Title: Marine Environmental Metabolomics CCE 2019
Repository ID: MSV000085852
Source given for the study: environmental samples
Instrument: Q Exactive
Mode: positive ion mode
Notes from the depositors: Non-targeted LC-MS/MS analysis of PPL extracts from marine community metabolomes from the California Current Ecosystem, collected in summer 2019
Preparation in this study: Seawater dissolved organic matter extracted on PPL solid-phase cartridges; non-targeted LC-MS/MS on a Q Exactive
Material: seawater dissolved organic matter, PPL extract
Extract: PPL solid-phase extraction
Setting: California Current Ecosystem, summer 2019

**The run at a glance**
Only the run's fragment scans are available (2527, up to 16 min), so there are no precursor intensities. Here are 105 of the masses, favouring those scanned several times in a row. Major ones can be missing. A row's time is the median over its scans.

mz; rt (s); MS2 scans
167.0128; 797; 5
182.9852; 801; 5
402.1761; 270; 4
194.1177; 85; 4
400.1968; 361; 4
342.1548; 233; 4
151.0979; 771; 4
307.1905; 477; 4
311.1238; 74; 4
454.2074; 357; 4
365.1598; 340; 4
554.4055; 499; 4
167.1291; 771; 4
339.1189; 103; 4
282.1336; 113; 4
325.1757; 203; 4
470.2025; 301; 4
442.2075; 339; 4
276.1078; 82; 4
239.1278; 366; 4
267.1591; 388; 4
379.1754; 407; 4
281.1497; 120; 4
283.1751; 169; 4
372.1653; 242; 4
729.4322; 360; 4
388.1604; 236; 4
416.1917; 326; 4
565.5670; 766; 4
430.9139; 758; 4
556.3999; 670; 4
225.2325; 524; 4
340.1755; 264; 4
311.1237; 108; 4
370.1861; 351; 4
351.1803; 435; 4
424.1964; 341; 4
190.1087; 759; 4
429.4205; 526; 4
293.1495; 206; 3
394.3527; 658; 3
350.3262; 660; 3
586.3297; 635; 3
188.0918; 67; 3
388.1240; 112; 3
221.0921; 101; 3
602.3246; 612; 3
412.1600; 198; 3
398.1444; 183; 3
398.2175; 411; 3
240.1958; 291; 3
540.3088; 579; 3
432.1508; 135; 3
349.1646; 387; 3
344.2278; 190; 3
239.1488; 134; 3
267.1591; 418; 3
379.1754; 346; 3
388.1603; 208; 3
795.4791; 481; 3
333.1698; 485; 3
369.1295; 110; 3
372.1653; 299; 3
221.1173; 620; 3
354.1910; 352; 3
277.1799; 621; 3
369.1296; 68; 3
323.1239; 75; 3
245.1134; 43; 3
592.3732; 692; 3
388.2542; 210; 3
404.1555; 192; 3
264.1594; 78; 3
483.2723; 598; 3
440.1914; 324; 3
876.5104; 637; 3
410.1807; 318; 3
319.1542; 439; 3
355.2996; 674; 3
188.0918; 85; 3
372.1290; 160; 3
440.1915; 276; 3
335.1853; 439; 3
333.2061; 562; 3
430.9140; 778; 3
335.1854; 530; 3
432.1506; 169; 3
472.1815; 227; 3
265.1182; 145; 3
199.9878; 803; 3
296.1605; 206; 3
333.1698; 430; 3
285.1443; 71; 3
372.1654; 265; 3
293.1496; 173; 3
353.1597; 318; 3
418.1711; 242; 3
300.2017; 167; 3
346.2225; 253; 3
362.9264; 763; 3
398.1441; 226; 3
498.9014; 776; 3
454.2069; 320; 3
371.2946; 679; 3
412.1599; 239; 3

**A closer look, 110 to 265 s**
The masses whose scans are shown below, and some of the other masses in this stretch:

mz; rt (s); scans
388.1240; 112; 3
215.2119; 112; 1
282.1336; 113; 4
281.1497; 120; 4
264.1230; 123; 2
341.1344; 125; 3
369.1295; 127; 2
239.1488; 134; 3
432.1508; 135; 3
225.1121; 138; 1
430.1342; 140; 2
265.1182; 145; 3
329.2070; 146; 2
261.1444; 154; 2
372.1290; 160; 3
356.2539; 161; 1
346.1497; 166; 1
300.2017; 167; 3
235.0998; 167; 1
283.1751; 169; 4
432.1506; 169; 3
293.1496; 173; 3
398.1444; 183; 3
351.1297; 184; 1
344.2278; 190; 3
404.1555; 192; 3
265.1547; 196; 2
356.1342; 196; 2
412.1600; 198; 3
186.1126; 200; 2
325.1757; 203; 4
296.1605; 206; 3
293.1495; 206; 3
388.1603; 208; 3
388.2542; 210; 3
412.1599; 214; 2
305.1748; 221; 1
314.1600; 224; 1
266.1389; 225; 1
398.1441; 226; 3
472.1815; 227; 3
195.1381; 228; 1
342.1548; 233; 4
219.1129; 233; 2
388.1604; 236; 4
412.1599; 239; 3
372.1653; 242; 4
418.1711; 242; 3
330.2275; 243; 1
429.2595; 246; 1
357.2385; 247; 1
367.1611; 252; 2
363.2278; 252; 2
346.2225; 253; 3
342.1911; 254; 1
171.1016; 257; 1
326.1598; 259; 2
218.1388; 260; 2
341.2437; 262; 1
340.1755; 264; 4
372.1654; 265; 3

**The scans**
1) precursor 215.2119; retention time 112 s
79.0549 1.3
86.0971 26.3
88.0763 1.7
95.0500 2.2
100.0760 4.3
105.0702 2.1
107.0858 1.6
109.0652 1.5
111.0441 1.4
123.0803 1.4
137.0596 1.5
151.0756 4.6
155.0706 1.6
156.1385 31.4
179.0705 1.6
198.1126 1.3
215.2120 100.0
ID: C12H27N2O+; most likely C12H26N2O as [M+H]+. No structure assigned.
Peaks:
79.0549: C6H7+
86.0971: C5H12N+
88.0763: C4H10NO+
95.0500: C6H7O+
100.0760: C5H10NO+
105.0702: C8H9+
107.0858: C8H11+
109.0652: C7H9O+
156.1385: C9H18NO+
215.2120: C12H27N2O+ (precursor)

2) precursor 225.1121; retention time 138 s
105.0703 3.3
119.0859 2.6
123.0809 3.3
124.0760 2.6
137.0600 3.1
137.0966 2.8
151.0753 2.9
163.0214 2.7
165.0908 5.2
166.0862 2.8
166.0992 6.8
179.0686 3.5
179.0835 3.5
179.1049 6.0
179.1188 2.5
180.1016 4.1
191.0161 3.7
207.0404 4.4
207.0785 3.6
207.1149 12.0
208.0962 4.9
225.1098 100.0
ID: Mass differences fit C2H4O2 to 165.0908. Low-mass fragments fit 137.0966 C9H13O+, 123.0809 C8H11O+, 119.0859 C9H11+, 105.0703 C8H9+.

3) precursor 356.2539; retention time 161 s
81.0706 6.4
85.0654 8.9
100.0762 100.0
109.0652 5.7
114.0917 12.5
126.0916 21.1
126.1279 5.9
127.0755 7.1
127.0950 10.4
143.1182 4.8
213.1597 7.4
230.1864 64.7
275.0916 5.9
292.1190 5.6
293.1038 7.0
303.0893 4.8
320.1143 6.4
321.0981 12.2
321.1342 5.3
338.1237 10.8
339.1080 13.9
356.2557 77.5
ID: Low-mass fragments fit 127.0755 C7H11O2+, 126.1279 C8H16N+, 126.0916 C7H12NO+, 114.0917 C6H12NO+, 109.0652 C7H9O+, 100.0762 C5H10NO+, 85.0654 C5H9O+, 81.0706 C6H9+. Ranked ion formulas (unconfirmed): C18H34N3O4+, score 0.34.

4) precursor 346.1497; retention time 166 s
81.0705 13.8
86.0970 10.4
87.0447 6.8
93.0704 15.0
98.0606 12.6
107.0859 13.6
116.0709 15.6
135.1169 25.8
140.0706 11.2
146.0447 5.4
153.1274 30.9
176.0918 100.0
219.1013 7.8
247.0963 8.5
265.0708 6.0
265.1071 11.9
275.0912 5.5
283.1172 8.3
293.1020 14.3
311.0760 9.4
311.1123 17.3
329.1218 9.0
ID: Ion formula C15H24NO8+; adduct and structure open. This scan alone may not settle the call.
Peaks:
81.0705: C6H9+
87.0447: C4H7O2+
93.0704: C7H9+
107.0859: C8H11+
135.1169: C10H15+
153.1274: C10H17O+
176.0918: C7H14NO4+
219.1013: C13H15O3+
247.0963: C14H15O4+
265.0708: C13H13O6+
265.1071: C14H17O5+
275.0912: C15H15O5+
293.1020: C15H17O6+
311.1123: C15H19O7+

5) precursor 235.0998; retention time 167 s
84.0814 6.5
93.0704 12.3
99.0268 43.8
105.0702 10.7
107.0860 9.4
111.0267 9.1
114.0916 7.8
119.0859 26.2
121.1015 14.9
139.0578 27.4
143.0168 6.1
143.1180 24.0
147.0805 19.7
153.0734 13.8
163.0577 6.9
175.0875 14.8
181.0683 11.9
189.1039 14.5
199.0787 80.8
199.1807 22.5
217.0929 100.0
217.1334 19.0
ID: Mass differences fit 2 H2O to 199.0787, 3 H2O to 181.0683. Low-mass fragments fit 119.0859 C9H11+, 107.0860 C8H11+, 105.0702 C8H9+, 93.0704 C7H9+.

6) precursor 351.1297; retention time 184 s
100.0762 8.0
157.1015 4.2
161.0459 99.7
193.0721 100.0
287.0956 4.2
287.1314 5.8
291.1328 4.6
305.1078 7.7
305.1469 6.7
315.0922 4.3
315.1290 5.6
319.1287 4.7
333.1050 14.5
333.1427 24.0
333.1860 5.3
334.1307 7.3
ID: Low-mass fragments fit 100.0762 C5H10NO+. Ranked ion formulas (unconfirmed): C15H19N4O6+, score 0.10.

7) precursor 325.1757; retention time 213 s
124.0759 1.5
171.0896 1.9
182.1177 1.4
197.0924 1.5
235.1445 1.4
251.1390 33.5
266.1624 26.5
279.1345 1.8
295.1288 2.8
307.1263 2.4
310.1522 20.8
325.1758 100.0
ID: Ion formula probably C16H25N2O5+.
Peaks:
124.0759: C7H10NO+
182.1177: C10H16NO2+
197.0924: C9H13N2O3+
235.1445: C13H19N2O2+
251.1390: C13H19N2O3+
266.1624: C14H22N2O3+•
279.1345: C14H19N2O4+
295.1288: C14H19N2O5+
310.1522: C15H22N2O5+•
325.1758: C16H25N2O5+ (precursor)

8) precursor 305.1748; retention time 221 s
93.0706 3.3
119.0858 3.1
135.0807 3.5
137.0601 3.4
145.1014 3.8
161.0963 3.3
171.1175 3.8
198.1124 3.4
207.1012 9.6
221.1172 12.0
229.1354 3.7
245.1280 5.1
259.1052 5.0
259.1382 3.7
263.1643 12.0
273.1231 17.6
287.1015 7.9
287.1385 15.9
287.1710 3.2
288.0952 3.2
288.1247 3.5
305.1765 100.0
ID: Ion formula probably C18H25O4+. The call may need more than this one scan.

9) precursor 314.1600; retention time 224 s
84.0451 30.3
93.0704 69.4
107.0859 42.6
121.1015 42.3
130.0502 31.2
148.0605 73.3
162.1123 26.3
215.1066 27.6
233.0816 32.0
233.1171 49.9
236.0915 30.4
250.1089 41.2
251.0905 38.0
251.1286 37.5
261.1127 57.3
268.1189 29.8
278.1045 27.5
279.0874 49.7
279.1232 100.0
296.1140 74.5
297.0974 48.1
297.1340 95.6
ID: Ion formula C15H24NO6+; adduct and structure open.
Peaks:
93.0704: C7H9+
107.0859: C8H11+
162.1123: C7H16NO3+
215.1066: C14H15O2+
233.0816: C13H13O4+
233.1171: C14H17O3+
236.0915: C12H14NO4+
250.1089: C13H16NO4+
251.1286: C14H19O4+
261.1127: C15H17O4+
268.1189: C13H18NO5+
279.1232: C15H19O5+
297.1340: C15H21O6+

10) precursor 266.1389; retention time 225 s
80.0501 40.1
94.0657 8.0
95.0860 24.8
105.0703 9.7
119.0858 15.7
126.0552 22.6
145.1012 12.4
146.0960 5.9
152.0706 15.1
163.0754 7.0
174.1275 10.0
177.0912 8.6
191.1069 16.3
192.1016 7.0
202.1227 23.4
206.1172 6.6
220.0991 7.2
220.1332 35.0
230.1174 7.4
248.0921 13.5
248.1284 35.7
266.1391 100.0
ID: Ion formula C14H20NO4+; adduct and structure open.
Peaks:
80.0501: C5H6N+
94.0657: C6H8N+
95.0860: C7H11+
105.0703: C8H9+
119.0858: C9H11+
126.0552: C6H8NO2+
146.0960: C10H12N+
152.0706: C8H10NO2+
163.0754: C10H11O2+
174.1275: C12H16N+
177.0912: C11H13O2+
191.1069: C12H15O2+
192.1016: C11H14NO2+
202.1227: C13H16NO+
206.1172: C12H16NO2+
220.1332: C13H18NO2+
230.1174: C14H16NO2+
248.1284: C14H18NO3+
266.1391: C14H20NO4+ (precursor)

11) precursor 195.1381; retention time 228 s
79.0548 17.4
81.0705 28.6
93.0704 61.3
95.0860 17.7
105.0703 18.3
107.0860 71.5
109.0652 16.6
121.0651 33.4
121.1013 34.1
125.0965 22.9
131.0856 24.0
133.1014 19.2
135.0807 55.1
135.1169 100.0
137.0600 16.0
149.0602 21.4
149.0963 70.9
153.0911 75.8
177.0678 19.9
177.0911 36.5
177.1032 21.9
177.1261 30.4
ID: Mass differences fit C3H6 to 153.0911, C2H6O to 149.0963, C2H4O2 to 135.1169. Low-mass fragments fit 149.0963 C10H13O+, 135.1169 C10H15+, 135.0807 C9H11O+, 125.0965 C8H13O+, 121.0651 C8H9O+, 109.0652 C7H9O+, 107.0860 C8H11+, 105.0703 C8H9+, 95.0860 C7H11+, 93.0704 C7H9+, 81.0705 C6H9+, 79.0548 C6H7+.

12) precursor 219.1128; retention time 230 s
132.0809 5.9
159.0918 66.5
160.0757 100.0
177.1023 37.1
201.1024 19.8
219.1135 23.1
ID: C12H15N2O2+; most likely C12H14N2O2 as [M+H]+. No structure assigned. Likely class: Indoles and derivatives.
Chance of each structure for C12H14N2O2 [M+H]+:
N-Acetylserotonin, CC(=O)NCCc1c[nH]c2ccc(O)cc12 (11%)
3a-acetoxyl-1,2,3,3a,8,8a-hexahydropyrrolo-[2,3-b]indol, CC(=O)OC12CCNC1Nc1ccccc12 (3%)
other (86%)
Peaks:
132.0809: C9H10N+
159.0918: C10H11N2+
160.0757: C10H10NO+
177.1023: C10H13N2O+
201.1024: C12H13N2O+
219.1135: C12H15N2O2+ (precursor)

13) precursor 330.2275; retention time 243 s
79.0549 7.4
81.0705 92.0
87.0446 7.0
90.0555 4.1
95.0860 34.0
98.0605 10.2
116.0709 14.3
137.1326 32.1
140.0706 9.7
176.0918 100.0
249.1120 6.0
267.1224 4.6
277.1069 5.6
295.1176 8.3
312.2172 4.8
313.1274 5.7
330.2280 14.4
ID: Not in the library, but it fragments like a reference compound (CC(C)=CCCC(C)=CCNC(C=O)C(O)C(O)C(O)CO) offset by +14.0157 = +CH2. Formula C17H31NO5, [M+H]+. Treat the relationship as a lead only.
Peaks:
79.0549: C6H7+
81.0705: C6H9+
95.0860: C7H11+
98.0605: C5H8NO+
116.0709: C5H10NO2+
137.1326: C10H17+
140.0706: C7H10NO2+
176.0918: C7H14NO4+
312.2172: C17H30NO4+
330.2280: C17H32NO5+ (precursor)

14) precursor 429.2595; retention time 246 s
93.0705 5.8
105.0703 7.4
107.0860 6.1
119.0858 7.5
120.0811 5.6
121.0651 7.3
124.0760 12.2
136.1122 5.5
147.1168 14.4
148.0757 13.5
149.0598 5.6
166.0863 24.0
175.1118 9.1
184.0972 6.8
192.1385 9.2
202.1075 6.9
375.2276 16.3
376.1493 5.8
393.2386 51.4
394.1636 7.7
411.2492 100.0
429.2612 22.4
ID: C21H37N2O7+; most likely C21H36N2O7 as [M+H]+. No structure assigned.
Peaks:
93.0705: C7H9+
105.0703: C8H9+
107.0860: C8H11+
119.0858: C9H11+
120.0811: C8H10N+
121.0651: C8H9O+
124.0760: C7H10NO+
136.1122: C9H14N+
147.1168: C11H15+
148.0757: C9H10NO+
149.0598: C9H9O2+
166.0863: C9H12NO2+
175.1118: C12H15O+
184.0972: C9H14NO3+
192.1385: C12H18NO+
202.1075: C9H16NO4+
375.2276: C21H31N2O4+
393.2386: C21H33N2O5+
411.2492: C21H35N2O6+
429.2612: C21H37N2O7+ (precursor)

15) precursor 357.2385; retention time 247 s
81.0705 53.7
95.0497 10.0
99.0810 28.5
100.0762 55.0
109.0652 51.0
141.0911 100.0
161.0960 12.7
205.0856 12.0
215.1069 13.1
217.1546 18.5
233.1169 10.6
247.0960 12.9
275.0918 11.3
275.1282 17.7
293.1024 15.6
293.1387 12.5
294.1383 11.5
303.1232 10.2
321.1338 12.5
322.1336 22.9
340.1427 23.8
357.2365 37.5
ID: Low-mass fragments fit 141.0911 C8H13O2+, 109.0652 C7H9O+, 100.0762 C5H10NO+, 99.0810 C6H11O+, 95.0497 C6H7O+, 81.0705 C6H9+. Ranked ion formulas (unconfirmed): C18H33N2O5+, score 0.42.

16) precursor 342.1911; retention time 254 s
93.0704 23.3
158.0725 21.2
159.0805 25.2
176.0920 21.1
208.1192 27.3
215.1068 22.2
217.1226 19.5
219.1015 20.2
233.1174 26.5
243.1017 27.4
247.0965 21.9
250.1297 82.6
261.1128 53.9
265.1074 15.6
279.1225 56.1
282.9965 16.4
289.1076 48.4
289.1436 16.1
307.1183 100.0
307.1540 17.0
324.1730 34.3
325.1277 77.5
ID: Ion formula C17H28NO6+; adduct and structure open.
Peaks:
93.0704: C7H9+
158.0725: C11H10O+•
159.0805: C11H11O+
176.0920: C7H14NO4+
208.1192: C8H18NO5+
215.1068: C14H15O2+
217.1226: C14H17O2+
233.1174: C14H17O3+
243.1017: C15H15O3+
247.0965: C14H15O4+
250.1297: C10H20NO6+
261.1128: C15H17O4+
265.1074: C14H17O5+
279.1225: C15H19O5+
289.1436: C17H21O4+
307.1540: C17H23O5+

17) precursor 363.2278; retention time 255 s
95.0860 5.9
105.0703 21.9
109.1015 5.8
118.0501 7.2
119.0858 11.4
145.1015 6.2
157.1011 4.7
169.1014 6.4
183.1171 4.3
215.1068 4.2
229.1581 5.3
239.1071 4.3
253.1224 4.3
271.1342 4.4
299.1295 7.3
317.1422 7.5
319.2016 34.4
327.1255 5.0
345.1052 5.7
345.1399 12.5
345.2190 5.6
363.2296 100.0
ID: Ion formula C20H31N2O4+; adduct and structure open.
Peaks:
95.0860: C7H11+
105.0703: C8H9+
109.1015: C8H13+
118.0501: C4H8NO3+
119.0858: C9H11+
157.1011: C12H13+
169.1014: C13H13+
183.1171: C14H15+
215.1068: C14H15O2+
253.1224: C17H17O2+
271.1342: C17H19O3+
319.2016: C18H27N2O3+
345.2190: C20H29N2O3+
363.2296: C20H31N2O4+ (precursor)

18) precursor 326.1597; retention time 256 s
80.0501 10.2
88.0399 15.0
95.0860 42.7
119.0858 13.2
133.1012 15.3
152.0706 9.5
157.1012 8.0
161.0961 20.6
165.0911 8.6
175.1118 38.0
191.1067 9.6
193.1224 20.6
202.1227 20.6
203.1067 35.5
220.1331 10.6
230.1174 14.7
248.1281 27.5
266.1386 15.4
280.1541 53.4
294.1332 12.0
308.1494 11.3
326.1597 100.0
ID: Level 3: related to the [M+H]+ ion of 3-Pyrrolidineacetic acid, 2-carboxy-4-[(1Z,3E,5R)-5-carboxy-1-methyl-1,3-hexadien-1-yl]-, (2S,3S,4S)-, CC(=CC=CC(C)C(=O)O)C1CNC(C(=O)O)C1CC(=O)O, with +CH2 (+14.0157 Da). Formula C16H23NO6, [M+H]+. Suggests one more CH2 (methylated form or homolog). The scaffold is a hypothesis.
Peaks:
80.0501: C5H6N+
88.0399: C3H6NO2+
95.0860: C7H11+
119.0858: C9H11+
152.0706: C8H10NO2+
157.1012: C12H13+
161.0961: C11H13O+
165.0911: C10H13O2+
175.1118: C12H15O+
191.1067: C12H15O2+
193.1224: C12H17O2+
202.1227: C13H16NO+
203.1067: C13H15O2+
220.1331: C13H18NO2+
230.1174: C14H16NO2+
248.1281: C14H18NO3+
266.1386: C14H20NO4+
280.1541: C15H22NO4+
308.1494: C16H22NO5+
326.1597: C16H24NO6+ (precursor)

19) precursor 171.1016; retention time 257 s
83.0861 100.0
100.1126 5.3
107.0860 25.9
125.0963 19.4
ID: Ion formula C9H15O3+; adduct and structure open. Likely class: Lactones.
Peaks:
83.0861: C6H11+
107.0860: C8H11+
125.0963: C8H13O+

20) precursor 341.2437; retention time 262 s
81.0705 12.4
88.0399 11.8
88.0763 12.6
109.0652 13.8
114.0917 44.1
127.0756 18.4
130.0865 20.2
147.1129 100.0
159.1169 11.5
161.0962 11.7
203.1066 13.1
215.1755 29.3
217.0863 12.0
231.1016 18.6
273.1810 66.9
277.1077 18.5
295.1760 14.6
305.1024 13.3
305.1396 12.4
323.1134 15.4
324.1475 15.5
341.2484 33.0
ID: Ion formula probably C18H33N2O4+.
Peaks:
81.0705: C6H9+
88.0399: C3H6NO2+
88.0763: C4H10NO+
109.0652: C7H9O+
114.0917: C6H12NO+
127.0756: C7H11O2+
130.0865: C6H12NO2+
147.1129: C6H15N2O2+
159.1169: C12H15+
161.0962: C11H13O+
215.1755: C11H23N2O2+
273.1810: C13H25N2O4+
341.2484: C18H33N2O4+ (precursor)

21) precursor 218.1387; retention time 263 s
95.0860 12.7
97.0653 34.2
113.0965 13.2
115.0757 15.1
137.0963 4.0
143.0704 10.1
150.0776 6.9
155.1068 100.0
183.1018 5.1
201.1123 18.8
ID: Ion formula C10H20NO4+; adduct and structure open.
Peaks:
95.0860: C7H11+
97.0653: C6H9O+
113.0965: C7H13O+
115.0757: C6H11O2+
137.0963: C9H13O+
143.0704: C7H11O3+
155.1068: C9H15O2+
183.1018: C10H15O3+
201.1123: C10H17O4+

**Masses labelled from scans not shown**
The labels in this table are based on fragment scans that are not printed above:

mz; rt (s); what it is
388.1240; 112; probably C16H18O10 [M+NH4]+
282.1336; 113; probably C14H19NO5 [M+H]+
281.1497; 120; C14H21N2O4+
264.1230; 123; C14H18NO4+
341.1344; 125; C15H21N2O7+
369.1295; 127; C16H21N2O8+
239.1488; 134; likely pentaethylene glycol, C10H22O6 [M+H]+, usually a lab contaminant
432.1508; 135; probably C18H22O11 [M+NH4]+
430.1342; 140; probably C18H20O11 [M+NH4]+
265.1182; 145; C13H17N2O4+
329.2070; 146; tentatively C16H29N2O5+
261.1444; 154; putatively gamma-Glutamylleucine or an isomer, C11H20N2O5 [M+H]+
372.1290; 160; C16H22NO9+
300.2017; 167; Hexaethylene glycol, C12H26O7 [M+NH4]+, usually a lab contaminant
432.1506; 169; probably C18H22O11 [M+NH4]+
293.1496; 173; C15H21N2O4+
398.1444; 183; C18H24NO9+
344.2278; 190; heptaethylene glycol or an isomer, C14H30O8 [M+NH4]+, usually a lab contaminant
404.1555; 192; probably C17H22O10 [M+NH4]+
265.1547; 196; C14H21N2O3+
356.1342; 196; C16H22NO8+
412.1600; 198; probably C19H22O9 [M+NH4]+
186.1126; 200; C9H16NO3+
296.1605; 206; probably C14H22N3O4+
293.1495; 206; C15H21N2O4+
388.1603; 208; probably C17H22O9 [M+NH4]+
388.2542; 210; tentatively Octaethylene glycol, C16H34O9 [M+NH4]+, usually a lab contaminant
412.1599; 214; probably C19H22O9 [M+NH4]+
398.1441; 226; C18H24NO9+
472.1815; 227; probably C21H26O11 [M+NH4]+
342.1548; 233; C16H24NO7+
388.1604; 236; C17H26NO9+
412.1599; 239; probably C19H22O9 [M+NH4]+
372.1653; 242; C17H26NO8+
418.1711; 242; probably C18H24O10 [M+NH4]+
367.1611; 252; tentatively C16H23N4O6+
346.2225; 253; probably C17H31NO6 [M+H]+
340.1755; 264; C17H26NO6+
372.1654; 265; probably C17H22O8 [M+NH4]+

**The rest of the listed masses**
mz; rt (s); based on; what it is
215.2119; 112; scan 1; probably C12H26N2O [M+H]+
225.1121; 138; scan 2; not assigned
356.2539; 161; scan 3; not assigned
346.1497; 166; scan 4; probably C15H24NO8+
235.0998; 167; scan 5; not assigned
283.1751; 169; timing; probably [M+H]+ of the molecule that gives 300.2017 (Hexaethylene glycol), usually a lab contaminant
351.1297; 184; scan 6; not assigned
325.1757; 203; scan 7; tentatively C16H25N2O5+
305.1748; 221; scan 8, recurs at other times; tentatively C18H25O4+ (perhaps background, or a peak's tail)
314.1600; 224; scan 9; C15H24NO6+
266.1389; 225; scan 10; C14H20NO4+
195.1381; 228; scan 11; not assigned
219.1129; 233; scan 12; probably C12H14N2O2 [M+H]+
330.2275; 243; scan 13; probably C17H31NO5 [M+H]+
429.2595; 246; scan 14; probably C21H36N2O7 [M+H]+
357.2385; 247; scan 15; not assigned
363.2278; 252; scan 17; C20H31N2O4+
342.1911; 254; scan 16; C17H28NO6+
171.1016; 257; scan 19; C9H15O3+
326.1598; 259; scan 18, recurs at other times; probably C16H23NO6 [M+H]+ (perhaps background, or a peak's tail)
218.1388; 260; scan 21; C10H20NO4+
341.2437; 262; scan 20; tentatively C18H33N2O4+

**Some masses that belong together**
- At 167 s, 2 masses probably come from one molecule, Hexaethylene glycol (C12H26O7), usually a lab contaminant: 300.2017 [M+NH4]+ and 283.1751 [M+H]+.